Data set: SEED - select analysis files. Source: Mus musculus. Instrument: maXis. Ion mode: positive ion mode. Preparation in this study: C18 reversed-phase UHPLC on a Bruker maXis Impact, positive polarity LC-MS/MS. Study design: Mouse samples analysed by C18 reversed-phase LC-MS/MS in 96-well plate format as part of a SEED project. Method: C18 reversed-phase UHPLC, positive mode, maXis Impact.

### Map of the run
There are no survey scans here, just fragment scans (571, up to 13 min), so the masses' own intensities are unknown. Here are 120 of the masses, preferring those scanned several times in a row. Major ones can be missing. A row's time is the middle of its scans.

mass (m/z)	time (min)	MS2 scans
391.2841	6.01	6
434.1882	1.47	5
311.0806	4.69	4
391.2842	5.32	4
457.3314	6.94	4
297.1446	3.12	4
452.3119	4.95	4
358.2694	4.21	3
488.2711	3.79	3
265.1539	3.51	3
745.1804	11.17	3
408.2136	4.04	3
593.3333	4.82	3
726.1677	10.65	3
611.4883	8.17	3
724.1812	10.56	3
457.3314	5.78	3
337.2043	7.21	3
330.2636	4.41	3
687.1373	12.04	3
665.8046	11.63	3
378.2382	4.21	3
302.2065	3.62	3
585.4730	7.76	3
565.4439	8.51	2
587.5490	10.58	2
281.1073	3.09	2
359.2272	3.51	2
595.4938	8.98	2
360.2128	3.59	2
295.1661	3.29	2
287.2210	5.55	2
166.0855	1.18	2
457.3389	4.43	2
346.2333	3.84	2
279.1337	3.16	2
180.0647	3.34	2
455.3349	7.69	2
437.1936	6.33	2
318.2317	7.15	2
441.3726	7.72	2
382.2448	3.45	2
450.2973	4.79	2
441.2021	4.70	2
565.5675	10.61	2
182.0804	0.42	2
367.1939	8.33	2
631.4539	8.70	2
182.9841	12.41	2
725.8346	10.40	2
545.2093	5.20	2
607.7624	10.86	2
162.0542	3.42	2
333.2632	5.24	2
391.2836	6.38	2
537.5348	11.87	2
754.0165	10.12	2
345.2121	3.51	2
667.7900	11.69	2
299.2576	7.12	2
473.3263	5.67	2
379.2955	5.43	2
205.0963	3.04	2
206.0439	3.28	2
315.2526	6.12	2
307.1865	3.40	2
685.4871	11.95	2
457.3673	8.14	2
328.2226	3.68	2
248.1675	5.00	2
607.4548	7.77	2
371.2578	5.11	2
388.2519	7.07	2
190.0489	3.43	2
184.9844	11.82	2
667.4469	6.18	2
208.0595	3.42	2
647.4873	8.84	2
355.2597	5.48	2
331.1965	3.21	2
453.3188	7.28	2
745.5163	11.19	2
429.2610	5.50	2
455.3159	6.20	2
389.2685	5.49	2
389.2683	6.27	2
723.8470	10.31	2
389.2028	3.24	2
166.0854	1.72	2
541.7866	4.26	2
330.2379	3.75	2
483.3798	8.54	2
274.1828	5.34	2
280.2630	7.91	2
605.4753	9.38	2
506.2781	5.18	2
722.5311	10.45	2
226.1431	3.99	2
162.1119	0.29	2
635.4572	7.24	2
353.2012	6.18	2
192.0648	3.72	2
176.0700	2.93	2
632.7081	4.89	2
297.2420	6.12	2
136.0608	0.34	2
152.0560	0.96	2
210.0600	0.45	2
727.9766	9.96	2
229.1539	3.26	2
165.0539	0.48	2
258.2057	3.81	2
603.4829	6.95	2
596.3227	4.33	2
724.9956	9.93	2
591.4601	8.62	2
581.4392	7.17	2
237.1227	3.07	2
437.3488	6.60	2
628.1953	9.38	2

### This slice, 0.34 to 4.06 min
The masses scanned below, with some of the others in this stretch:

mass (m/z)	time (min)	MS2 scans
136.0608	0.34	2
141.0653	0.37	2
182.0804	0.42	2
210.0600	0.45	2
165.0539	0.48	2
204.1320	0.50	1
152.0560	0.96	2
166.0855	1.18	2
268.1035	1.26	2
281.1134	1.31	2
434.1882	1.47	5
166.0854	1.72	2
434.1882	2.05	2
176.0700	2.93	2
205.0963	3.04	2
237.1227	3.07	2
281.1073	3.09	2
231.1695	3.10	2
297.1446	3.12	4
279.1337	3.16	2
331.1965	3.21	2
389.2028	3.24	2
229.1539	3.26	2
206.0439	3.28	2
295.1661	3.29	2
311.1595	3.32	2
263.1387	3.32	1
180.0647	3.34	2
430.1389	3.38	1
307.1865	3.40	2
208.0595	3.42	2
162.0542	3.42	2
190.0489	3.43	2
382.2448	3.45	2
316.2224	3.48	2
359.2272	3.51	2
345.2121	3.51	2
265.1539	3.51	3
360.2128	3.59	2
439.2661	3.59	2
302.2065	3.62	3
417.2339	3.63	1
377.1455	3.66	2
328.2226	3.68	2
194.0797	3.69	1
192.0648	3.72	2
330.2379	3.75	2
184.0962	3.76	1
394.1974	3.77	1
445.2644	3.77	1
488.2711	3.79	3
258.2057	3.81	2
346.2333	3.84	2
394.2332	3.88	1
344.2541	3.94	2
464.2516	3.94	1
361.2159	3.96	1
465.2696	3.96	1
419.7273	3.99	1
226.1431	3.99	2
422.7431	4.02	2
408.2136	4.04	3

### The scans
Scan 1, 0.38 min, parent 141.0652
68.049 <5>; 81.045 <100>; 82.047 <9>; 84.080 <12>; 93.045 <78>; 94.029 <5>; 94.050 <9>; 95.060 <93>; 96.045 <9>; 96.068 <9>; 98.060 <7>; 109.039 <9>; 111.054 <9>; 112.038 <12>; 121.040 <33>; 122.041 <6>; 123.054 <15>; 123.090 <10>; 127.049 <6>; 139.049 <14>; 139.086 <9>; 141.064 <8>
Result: Likely formula C6H8N2O2 ([M+H]+, ion C6H9N2O2+). This scan alone may not settle the call.
Ranked candidates for C6H8N2O2 [M+H]+: imidazole propionate, O=C(O)CCc1c[nH]cn1 0.29 | 1-hydroxy-3-(1H-imidazol-4-yl)propan-2-one, O=C(CO)Cc1c[nH]cn1 0.03 | not listed 0.68
Peaks: 68.049 C4H6N+ (loss of C2H3NO2) | 81.045 C4H5N2+ (loss of C2H4O2) | 93.045 C5H5N2+ (loss of CH4O2) | 94.029 C5H4NO+ (loss of CH5NO) | 95.060 C5H7N2+ (loss of CH2O2) | 96.045 C5H6NO+ (loss of CH3NO) | 98.060 C5H8NO+ (loss of HNCO) | 109.039 C5H5N2O+ (loss of CH4O) | 111.054 C5H7N2O+ (loss of CH2O) | 112.038 C5H6NO2+ (loss of CH3N) | 127.049 C5H7N2O2+ (loss of CH2) | 141.064 C6H9N2O2+ precursor

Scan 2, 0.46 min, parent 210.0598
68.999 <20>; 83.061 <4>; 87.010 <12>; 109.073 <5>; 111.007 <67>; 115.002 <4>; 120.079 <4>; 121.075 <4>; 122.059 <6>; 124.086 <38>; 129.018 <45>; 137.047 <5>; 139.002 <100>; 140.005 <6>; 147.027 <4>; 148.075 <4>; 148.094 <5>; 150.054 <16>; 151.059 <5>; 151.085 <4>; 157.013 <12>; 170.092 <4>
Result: Likely Citric acid, O=C(O)CC(O)(CC(=O)O)C(=O)O (C6H8O7, [M+NH4]+). Likely class: Carboxylic acids and derivatives.
Ranked candidates for C6H8O7 [M+NH4]+: Citric acid, O=C(O)CC(O)(CC(=O)O)C(=O)O 0.76 | not listed 0.24
Peaks: 111.007 C5H3O3+ | 115.002 C4H3O4+ | 129.018 C5H5O4+ | 157.013 C6H5O5+ (loss of 2 H2O + NH3)

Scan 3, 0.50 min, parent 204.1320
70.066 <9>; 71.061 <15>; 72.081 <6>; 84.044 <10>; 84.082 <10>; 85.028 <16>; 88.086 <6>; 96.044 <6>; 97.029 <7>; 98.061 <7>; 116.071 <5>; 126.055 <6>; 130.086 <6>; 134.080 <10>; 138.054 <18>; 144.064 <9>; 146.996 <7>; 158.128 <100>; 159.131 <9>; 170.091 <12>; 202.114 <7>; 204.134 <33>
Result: Tentative composition C8H18N3O3+.
Peaks: 70.066 C4H8N+ | 72.081 C4H10N+ | 84.044 C4H6NO+ | 85.028 C4H5O2+ | 88.086 C3H10N3+ | 96.044 C5H6NO+ | 98.061 C5H8NO+ | 116.071 C5H10NO2+ (loss of C3H8N2O) | 126.055 C6H8NO2+ | 130.086 C6H12NO2+ (loss of C2H6N2O) | 134.080 C5H12NO3+ (loss of C3H6N2) | 144.064 C6H10NO3+ (loss of C2H8N2) | 158.128 C7H16N3O+ (loss of CH2O2) | 170.091 C7H12N3O2+ | 204.134 C8H18N3O3+ precursor

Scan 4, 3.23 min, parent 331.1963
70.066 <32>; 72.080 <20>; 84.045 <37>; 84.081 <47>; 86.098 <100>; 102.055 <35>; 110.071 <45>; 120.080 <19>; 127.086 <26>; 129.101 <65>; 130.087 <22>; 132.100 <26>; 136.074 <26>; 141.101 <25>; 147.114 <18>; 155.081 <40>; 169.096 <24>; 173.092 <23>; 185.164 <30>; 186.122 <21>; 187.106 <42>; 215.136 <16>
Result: Composition C14H27N4O5+; not identified further. This scan alone may not settle the call.
Peaks: 72.080 C4H10N+ | 84.081 C5H10N+ | 102.055 C4H8NO2+ | 110.071 C5H8N3+ | 120.080 C8H10N+ | 127.086 C6H11N2O+ | 129.101 C6H13N2O+ | 136.074 C6H8N4+• | 141.101 C7H13N2O+ | 155.081 C7H11N2O2+ | 169.096 C8H13N2O2+ | 173.092 C7H13N2O3+ | 185.164 C10H21N2O+ | 186.122 C8H16N3O2+

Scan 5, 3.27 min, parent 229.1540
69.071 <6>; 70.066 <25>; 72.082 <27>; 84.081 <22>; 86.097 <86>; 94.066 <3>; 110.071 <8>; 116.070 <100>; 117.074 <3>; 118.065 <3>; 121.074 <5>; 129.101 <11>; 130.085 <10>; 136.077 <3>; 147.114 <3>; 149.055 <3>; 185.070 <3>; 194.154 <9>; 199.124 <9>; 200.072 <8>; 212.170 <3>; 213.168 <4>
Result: Likely formula C11H20N2O3 ([M+H]+, ion C11H21N2O3+). Likely class: Carboxylic acids and derivatives. This scan alone may not settle the call.
Ranked candidates for C11H20N2O3 [M+H]+: Leucylproline, CC(C)CC(N)C(=O)N1CCCC1C(=O)O 0.14 | H-Ile-Pro-OH, CCC(C)C(N)C(=O)N1CCCC1C(=O)O 0.03 | not listed 0.83
Peaks: 86.097 C5H12N+ | 116.070 C5H10NO2+ | 129.101 C6H13N2O+ | 130.085 C6H12NO2+ (loss of C5H9NO)

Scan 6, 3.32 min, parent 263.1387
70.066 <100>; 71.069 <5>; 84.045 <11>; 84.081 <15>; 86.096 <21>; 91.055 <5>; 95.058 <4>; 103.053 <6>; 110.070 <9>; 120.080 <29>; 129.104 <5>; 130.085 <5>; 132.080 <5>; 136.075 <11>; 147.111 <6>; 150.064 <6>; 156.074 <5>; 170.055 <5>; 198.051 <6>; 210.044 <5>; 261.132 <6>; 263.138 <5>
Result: Tentative composition C14H19N2O3+.

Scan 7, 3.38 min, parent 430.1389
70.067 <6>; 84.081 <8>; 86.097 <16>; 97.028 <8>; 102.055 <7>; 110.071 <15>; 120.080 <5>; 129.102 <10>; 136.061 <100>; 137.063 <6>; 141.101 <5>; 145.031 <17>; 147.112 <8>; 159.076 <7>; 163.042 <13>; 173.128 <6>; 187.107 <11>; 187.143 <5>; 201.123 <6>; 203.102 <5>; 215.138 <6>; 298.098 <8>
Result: Low-mass fragments fit 159.076 C6H11N2O3+, 147.112 C6H15N2O2+, 129.102 C6H13N2O+, 120.080 C8H10N+, 102.055 C4H8NO2+, 84.081 C5H10N+.

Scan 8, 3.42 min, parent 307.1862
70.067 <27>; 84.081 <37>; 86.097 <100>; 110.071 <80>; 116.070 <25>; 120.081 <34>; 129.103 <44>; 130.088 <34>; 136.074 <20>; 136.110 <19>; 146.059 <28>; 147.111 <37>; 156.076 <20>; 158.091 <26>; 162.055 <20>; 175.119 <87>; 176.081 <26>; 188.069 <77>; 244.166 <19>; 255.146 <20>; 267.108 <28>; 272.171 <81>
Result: Tentative formulas, best first: C13H27N2O6+, score 0.11. Low-mass fragments fit 158.091 C6H12N3O2+, 156.076 C6H10N3O2+, 129.103 C6H13N2O+, 116.070 C5H10NO2+, 110.071 C5H8N3+, 86.097 C5H12N+, 84.081 C5H10N+. Possible markers: 110.071 (histidine immonium), 86.097 (leucine or isoleucine immonium), 84.081 (lysine or pipecolate immonium).

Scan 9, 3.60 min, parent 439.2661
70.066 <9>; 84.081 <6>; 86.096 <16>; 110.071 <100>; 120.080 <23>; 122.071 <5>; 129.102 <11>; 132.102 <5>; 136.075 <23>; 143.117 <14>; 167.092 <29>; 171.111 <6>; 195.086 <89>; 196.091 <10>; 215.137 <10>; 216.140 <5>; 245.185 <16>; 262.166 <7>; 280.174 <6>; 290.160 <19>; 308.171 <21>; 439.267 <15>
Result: Likely formula C20H34N6O5 ([M+H]+, ion C20H35N6O5+). Likely class: Polypeptides.
Peaks: 84.081 C5H10N+ | 86.096 C5H12N+ | 110.071 C5H8N3+ | 120.080 C8H10N+ | 122.071 C6H8N3+ | 129.102 C6H13N2O+ | 132.102 C6H14NO2+ | 136.075 C8H10NO+ | 143.117 C7H15N2O+ | 195.086 C8H11N4O2+ | 215.137 C10H19N2O3+ | 245.185 C12H25N2O3+ | 262.166 C13H20N5O+ | 280.174 C13H22N5O2+ | 290.160 C14H20N5O2+ | 308.171 C14H22N5O3+ | 439.267 C20H35N6O5+ precursor

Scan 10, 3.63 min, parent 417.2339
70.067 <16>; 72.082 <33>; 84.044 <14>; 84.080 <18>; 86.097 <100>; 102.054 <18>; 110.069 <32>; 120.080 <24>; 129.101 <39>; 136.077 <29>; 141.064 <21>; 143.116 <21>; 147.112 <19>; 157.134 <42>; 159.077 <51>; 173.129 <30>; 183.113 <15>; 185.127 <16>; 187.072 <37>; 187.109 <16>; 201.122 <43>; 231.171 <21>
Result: Low-mass fragments fit 157.134 C8H17N2O+, 147.112 C6H15N2O2+, 141.064 C6H9N2O2+, 120.080 C8H10N+, 102.054 C4H8NO2+, 86.097 C5H12N+, 84.080 C5H10N+, 84.044 C4H6NO+. Possible markers: 120.080 (phenylalanine immonium), 84.080 (lysine or pipecolate immonium).

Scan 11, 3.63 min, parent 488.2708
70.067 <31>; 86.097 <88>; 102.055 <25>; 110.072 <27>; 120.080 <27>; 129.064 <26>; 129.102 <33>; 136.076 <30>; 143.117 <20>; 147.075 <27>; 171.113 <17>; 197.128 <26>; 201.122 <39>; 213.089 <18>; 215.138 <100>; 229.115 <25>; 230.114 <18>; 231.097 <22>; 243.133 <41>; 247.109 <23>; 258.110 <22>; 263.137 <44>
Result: Tentative composition C21H38N5O8+.
Peaks: 102.055 C4H8NO2+ | 120.080 C8H10N+ | 129.064 C5H9N2O2+ | 129.102 C6H13N2O+ | 136.076 C8H10NO+ | 143.117 C7H15N2O+ | 171.113 C8H15N2O2+ | 197.128 C10H17N2O2+ | 201.122 C9H17N2O3+ | 215.138 C10H19N2O3+ | 229.115 C8H15N5O3+• | 231.097 C9H15N2O5+ | 243.133 C11H19N2O4+ | 247.109 C16H13N3+• | 263.137 C14H19N2O3+

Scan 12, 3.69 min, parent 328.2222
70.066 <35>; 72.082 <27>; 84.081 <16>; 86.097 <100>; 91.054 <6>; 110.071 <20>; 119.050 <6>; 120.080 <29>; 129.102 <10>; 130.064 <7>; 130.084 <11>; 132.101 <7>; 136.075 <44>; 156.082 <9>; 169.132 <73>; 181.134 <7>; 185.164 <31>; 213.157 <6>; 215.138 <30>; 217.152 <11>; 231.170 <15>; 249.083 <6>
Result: Likely formula C16H29N3O4 ([M+H]+, ion C16H30N3O4+).
Ranked candidates for C16H29N3O4 [M+H]+: Pro-Val-Ile, CCC(C)C(NC(=O)C(NC(=O)C1CCCN1)C(C)C)C(=O)O 0.20 | not listed 0.80
Peaks: 84.081 C5H10N+ | 86.097 C5H12N+ | 91.054 C7H7+ | 110.071 C5H8N3+ | 119.050 C8H7O+ | 120.080 C8H10N+ | 129.102 C6H13N2O+ | 130.064 C9H8N+ | 132.101 C6H14NO2+ | 136.075 C8H10NO+ | 169.132 C9H17N2O+ | 185.164 C10H21N2O+ | 215.138 C10H19N2O3+ | 231.170 C11H23N2O3+ (loss of C5H7NO)

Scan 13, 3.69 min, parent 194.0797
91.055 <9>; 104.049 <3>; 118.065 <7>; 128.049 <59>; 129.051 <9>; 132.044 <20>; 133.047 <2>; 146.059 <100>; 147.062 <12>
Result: Composition C10H12NO3+; not identified further.
Peaks: 91.055 C7H7+ | 118.065 C8H8N+ (loss of C2H4O3) | 128.049 C9H6N+ | 132.044 C8H6NO+ (loss of C2H6O2) | 146.059 C9H8NO+ (loss of CH4O2)

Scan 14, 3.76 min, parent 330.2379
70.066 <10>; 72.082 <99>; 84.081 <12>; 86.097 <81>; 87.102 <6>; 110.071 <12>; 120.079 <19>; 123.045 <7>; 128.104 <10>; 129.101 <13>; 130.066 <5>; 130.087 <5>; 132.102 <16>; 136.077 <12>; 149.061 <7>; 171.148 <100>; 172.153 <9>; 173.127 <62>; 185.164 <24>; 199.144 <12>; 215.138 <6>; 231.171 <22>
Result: Likely formula C16H31N3O4 ([M+H]+, ion C16H32N3O4+).
Peaks: 70.066 C4H8N+ | 84.081 C5H10N+ | 86.097 C5H12N+ | 110.071 C5H8N3+ | 120.079 C8H10N+ | 129.101 C6H13N2O+ | 130.066 C9H8N+ | 132.102 C6H14NO2+ | 171.148 C9H19N2O+ | 173.127 C8H17N2O2+ | 185.164 C10H21N2O+ | 199.144 C10H19N2O2+ | 215.138 C10H19N2O3+ | 231.171 C11H23N2O3+ (loss of C5H9NO)

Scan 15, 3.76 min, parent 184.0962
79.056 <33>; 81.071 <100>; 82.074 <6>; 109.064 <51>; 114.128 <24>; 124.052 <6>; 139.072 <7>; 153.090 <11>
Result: Tentative composition C9H14NO3+. The call may need more than this one scan.

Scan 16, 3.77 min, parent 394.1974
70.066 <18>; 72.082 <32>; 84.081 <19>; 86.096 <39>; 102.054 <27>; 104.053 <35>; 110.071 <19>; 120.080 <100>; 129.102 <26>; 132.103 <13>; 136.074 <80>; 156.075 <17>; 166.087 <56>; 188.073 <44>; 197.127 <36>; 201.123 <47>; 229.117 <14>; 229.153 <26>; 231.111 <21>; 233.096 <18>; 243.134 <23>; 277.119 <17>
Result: Likely Glu-Val-Phe, CC(C)C(NC(=O)C(N)CCC(=O)O)C(=O)NC(Cc1ccccc1)C(=O)O or a close isomer (C19H27N3O6, [M+H]+).
Ranked candidates for C19H27N3O6 [M+H]+: Glu-Val-Phe, CC(C)C(NC(=O)C(N)CCC(=O)O)C(=O)NC(Cc1ccccc1)C(=O)O 0.07 | Glu-Phe-Val, CC(C)C(NC(=O)C(Cc1ccccc1)NC(=O)C(N)CCC(=O)O)C(=O)O 0.04 | not listed 0.89
Peaks: 84.081 C5H10N+ | 86.096 C5H12N+ | 102.054 C4H8NO2+ | 110.071 C5H8N3+ | 120.080 C8H10N+ | 129.102 C6H13N2O+ | 136.074 C8H10NO+ | 156.075 C6H10N3O2+ | 166.087 C9H12NO2+ | 197.127 C10H17N2O2+ | 201.123 C9H17N2O3+ | 229.117 C10H17N2O4+ | 229.153 C11H21N2O3+ | 231.111 C13H15N2O2+ | 233.096 C17H13O+ | 243.134 C11H19N2O4+ | 277.119 C17H15N3O+•

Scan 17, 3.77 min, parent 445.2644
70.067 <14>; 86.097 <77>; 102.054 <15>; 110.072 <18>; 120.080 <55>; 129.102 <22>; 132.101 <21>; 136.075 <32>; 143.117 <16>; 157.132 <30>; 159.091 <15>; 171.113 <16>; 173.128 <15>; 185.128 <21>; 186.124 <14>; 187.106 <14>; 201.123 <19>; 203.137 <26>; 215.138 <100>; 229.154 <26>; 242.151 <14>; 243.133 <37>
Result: Likely formula C20H36N4O7 ([M+H]+, ion C20H37N4O7+).
Peaks: 86.097 C5H12N+ | 102.054 C4H8NO2+ | 120.080 C8H10N+ | 129.102 C6H13N2O+ | 132.101 C6H14NO2+ | 136.075 C8H10NO+ | 143.117 C7H15N2O+ | 157.132 C8H17N2O+ | 159.091 C10H11N2+ | 171.113 C8H15N2O2+ | 173.128 C8H17N2O2+ | 185.128 C9H17N2O2+ | 186.124 C8H16N3O2+ | 201.123 C9H17N2O3+ | 203.137 C9H19N2O3+ | 215.138 C10H19N2O3+ | 229.154 C11H21N2O3+ | 243.133 C11H19N2O4+

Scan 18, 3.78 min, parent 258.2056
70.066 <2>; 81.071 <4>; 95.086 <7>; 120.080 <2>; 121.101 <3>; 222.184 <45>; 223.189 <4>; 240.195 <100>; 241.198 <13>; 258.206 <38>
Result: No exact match. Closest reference: swainsonine, OC1CN2CCCC(O)C2C1O ([M+H]+ 174.1125), shifted by +84.0939 (+C6H12). Formula C14H27NO3, [M+H]+. The formula is firmer than the structure.
Peaks: 70.066 C4H8N+ | 81.071 C6H9+ | 120.080 C8H10N+ | 222.184 C14H24NO+ (loss of 2 H2O) | 240.195 C14H26NO2+ (loss of H2O) | 258.206 C14H28NO3+ precursor

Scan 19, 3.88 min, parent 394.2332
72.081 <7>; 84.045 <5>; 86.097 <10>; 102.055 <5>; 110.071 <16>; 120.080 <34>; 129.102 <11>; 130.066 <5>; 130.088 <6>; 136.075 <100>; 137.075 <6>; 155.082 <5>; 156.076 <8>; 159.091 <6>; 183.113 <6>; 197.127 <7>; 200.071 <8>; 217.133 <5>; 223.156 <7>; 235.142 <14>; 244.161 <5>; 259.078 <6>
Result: Likely formula C20H31N3O5 ([M+H]+, ion C20H32N3O5+).
Ranked candidates for C20H31N3O5 [M+H]+: Tyr-Val-Leu, CC(C)CC(NC(=O)C(NC(=O)C(N)Cc1ccc(O)cc1)C(C)C)C(=O)O 0.16 | Tyr-Val-Ile, CCC(C)C(NC(=O)C(NC(=O)C(N)Cc1ccc(O)cc1)C(C)C)C(=O)O 0.12 | Tyr-Leu-Val, CC(C)CC(NC(=O)C(N)Cc1ccc(O)cc1)C(=O)NC(C(=O)O)C(C)C 0.06 | Val-Tyr-Ile, CCC(C)C(NC(=O)C(Cc1ccc(O)cc1)NC(=O)C(N)C(C)C)C(=O)O 0.06 | Tyr-Ile-Val, CCC(C)C(NC(=O)C(N)Cc1ccc(O)cc1)C(=O)NC(C(=O)O)C(C)C 0.04 | not listed 0.56
Peaks: 86.097 C5H12N+ | 102.055 C4H8NO2+ | 110.071 C5H8N3+ | 120.080 C8H10N+ | 129.102 C6H13N2O+ | 136.075 C8H10NO+ | 156.076 C6H10N3O2+ | 159.091 C10H11N2+ | 197.127 C10H17N2O2+ | 217.133 C13H17N2O+ | 235.142 C13H19N2O2+

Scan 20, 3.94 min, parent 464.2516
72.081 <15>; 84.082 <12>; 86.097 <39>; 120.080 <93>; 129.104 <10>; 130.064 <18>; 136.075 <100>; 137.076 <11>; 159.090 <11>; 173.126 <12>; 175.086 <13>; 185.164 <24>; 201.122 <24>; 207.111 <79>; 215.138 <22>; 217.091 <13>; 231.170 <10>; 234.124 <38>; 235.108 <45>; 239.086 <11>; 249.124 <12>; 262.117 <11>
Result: Likely formula C22H33N5O6 ([M+H]+, ion C22H34N5O6+). Likely class: Polypeptides.
Ranked candidates for C22H33N5O6 [M+H]+: CC(C)CC(NC(=O)C(Cc1ccccc1)NC(=O)C(N)CC(N)=O)C(=O)NC(C)C(=O)O (in silico) 0.11 | CCC(C)C(NC(=O)C(Cc1ccccc1)NC(=O)C(N)CC(N)=O)C(=O)NC(C)C(=O)O (in silico) 0.04 | not listed 0.85
Peaks: 72.081 C4H10N+ | 86.097 C5H12N+ | 120.080 C8H10N+ | 130.064 C9H8N+ | 136.075 C8H10NO+ | 175.086 C10H11N2O+ | 185.164 C10H21N2O+ | 201.122 C9H17N2O3+ | 207.111 C11H15N2O2+ | 215.138 C10H19N2O3+ | 231.170 C11H23N2O3+ | 235.108 C12H15N2O3+ | 249.124 C13H17N2O3+ | 262.117 C13H16N3O3+

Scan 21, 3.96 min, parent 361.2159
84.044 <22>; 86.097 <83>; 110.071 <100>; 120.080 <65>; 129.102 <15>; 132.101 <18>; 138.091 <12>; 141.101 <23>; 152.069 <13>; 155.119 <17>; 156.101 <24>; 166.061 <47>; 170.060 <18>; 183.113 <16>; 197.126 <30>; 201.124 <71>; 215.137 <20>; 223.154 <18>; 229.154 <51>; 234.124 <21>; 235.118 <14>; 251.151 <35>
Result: Low-mass fragments fit 156.101 C8H14NO2+, 138.091 C8H12NO+, 120.080 C8H10N+, 86.097 C5H12N+, 84.044 C4H6NO+. Possible markers: 120.080 (phenylalanine immonium), 86.097 (leucine or isoleucine immonium), 84.044 (glutamate or glutamine fragment).

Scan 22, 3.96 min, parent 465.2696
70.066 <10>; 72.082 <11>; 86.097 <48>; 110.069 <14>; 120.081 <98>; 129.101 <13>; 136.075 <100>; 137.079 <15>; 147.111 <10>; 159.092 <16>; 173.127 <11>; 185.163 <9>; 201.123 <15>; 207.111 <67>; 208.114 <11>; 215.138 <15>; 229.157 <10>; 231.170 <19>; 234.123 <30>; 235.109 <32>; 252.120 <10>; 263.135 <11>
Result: Tentative formulas, best first: C23H37N4O6+, score 0.10. Low-mass fragments fit 120.081 C8H10N+, 86.097 C5H12N+. Possible markers: 120.081 (phenylalanine immonium), 86.097 (leucine or isoleucine immonium).

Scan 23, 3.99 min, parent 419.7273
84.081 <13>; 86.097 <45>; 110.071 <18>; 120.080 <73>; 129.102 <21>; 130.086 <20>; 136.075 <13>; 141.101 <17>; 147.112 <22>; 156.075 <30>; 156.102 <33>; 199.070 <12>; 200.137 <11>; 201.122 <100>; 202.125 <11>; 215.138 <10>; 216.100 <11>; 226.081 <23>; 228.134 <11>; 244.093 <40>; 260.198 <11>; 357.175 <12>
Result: Low-mass fragments fit 156.102 C8H14NO2+, 156.075 C6H10N3O2+, 147.112 C6H15N2O2+, 130.086 C6H12NO2+, 129.102 C6H13N2O+, 120.080 C8H10N+, 110.071 C5H8N3+, 86.097 C5H12N+. Possible markers: 120.080 (phenylalanine immonium), 110.071 (histidine immonium), 86.097 (leucine or isoleucine immonium).

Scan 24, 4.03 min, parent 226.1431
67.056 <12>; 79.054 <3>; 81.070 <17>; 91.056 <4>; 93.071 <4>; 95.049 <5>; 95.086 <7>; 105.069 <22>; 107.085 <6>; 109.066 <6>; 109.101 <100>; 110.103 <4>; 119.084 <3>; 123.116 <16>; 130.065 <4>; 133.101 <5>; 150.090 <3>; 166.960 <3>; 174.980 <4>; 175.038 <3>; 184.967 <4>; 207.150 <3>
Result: Composition C12H20NO3+; not identified further.
Peaks: 81.070 C6H9+ | 95.049 C6H7O+ | 105.069 C8H9+ | 107.085 C8H11+ | 109.101 C8H13+ | 123.116 C9H15+ | 130.065 C9H8N+ | 133.101 C10H13+ (loss of C2H7NO3)

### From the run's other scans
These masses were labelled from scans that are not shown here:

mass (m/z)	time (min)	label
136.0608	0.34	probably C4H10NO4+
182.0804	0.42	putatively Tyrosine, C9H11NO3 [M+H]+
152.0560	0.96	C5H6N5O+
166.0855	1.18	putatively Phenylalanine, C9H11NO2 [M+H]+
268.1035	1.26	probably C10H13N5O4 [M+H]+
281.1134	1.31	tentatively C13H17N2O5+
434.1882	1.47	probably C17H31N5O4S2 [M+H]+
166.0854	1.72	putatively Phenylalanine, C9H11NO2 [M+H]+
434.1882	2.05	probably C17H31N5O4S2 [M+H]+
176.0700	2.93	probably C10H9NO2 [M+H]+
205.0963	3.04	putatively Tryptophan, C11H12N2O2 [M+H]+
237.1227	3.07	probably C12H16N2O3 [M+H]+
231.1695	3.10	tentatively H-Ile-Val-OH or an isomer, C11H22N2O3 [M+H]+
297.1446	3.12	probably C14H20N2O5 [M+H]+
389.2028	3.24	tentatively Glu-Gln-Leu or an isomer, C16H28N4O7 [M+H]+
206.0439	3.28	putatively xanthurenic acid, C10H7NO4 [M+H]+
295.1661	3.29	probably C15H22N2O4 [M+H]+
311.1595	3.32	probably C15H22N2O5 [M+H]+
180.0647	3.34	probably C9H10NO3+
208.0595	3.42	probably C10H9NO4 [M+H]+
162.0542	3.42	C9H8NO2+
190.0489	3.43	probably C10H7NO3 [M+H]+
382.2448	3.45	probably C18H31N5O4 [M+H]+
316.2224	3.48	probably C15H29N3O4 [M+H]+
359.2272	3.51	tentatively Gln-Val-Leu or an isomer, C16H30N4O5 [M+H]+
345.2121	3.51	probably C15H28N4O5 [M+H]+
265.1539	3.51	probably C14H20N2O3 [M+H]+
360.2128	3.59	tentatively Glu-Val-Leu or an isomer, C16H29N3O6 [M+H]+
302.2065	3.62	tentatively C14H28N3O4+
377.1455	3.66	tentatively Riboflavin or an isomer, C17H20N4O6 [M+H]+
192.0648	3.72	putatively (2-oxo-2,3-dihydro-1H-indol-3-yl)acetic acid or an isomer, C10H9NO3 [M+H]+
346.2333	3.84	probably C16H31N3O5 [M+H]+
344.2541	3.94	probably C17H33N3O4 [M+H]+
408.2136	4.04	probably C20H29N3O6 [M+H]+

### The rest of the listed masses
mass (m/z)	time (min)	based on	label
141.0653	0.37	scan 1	probably C6H8N2O2 [M+H]+
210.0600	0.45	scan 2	likely Citric acid, C6H8O7 [M+NH4]+
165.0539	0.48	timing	probably [M+H-NH3]+ of the molecule that gives 182.0804 (putatively Tyrosine)
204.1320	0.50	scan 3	tentatively C8H18N3O3+
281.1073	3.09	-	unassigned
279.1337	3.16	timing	probably [M+H-H2O]+ of the molecule that gives 297.1446 (C14H20N2O5)
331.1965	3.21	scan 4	probably C14H27N4O5+
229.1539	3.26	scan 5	probably C11H20N2O3 [M+H]+
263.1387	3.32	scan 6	tentatively C14H19N2O3+
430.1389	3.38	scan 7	unassigned
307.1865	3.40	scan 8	unassigned
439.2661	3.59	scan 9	probably C20H34N6O5 [M+H]+
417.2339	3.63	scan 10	unassigned
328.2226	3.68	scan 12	probably C16H29N3O4 [M+H]+
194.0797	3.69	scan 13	C10H12NO3+
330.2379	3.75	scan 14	probably C16H31N3O4 [M+H]+
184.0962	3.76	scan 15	tentatively C9H14NO3+
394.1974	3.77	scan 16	likely Glu-Val-Phe or an isomer, C19H27N3O6 [M+H]+
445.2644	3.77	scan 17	probably C20H36N4O7 [M+H]+
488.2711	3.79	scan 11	tentatively C21H38N5O8+
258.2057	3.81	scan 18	probably C14H27NO3 [M+H]+
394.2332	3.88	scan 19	probably C20H31N3O5 [M+H]+
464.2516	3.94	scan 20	probably C22H33N5O6 [M+H]+
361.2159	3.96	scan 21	unassigned
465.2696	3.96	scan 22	unassigned
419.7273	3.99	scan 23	unassigned
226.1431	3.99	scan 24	C12H20NO3+
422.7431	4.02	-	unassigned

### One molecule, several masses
- At 0.42 min, 2 masses probably come from one molecule, putatively Tyrosine (C9H11NO3): 182.0804 [M+H]+ and 165.0539 [M+H-NH3]+.
- At 3.12 min, 2 masses probably come from one molecule, C14H20N2O5: 297.1446 [M+H]+ and 279.1337 [M+H-H2O]+.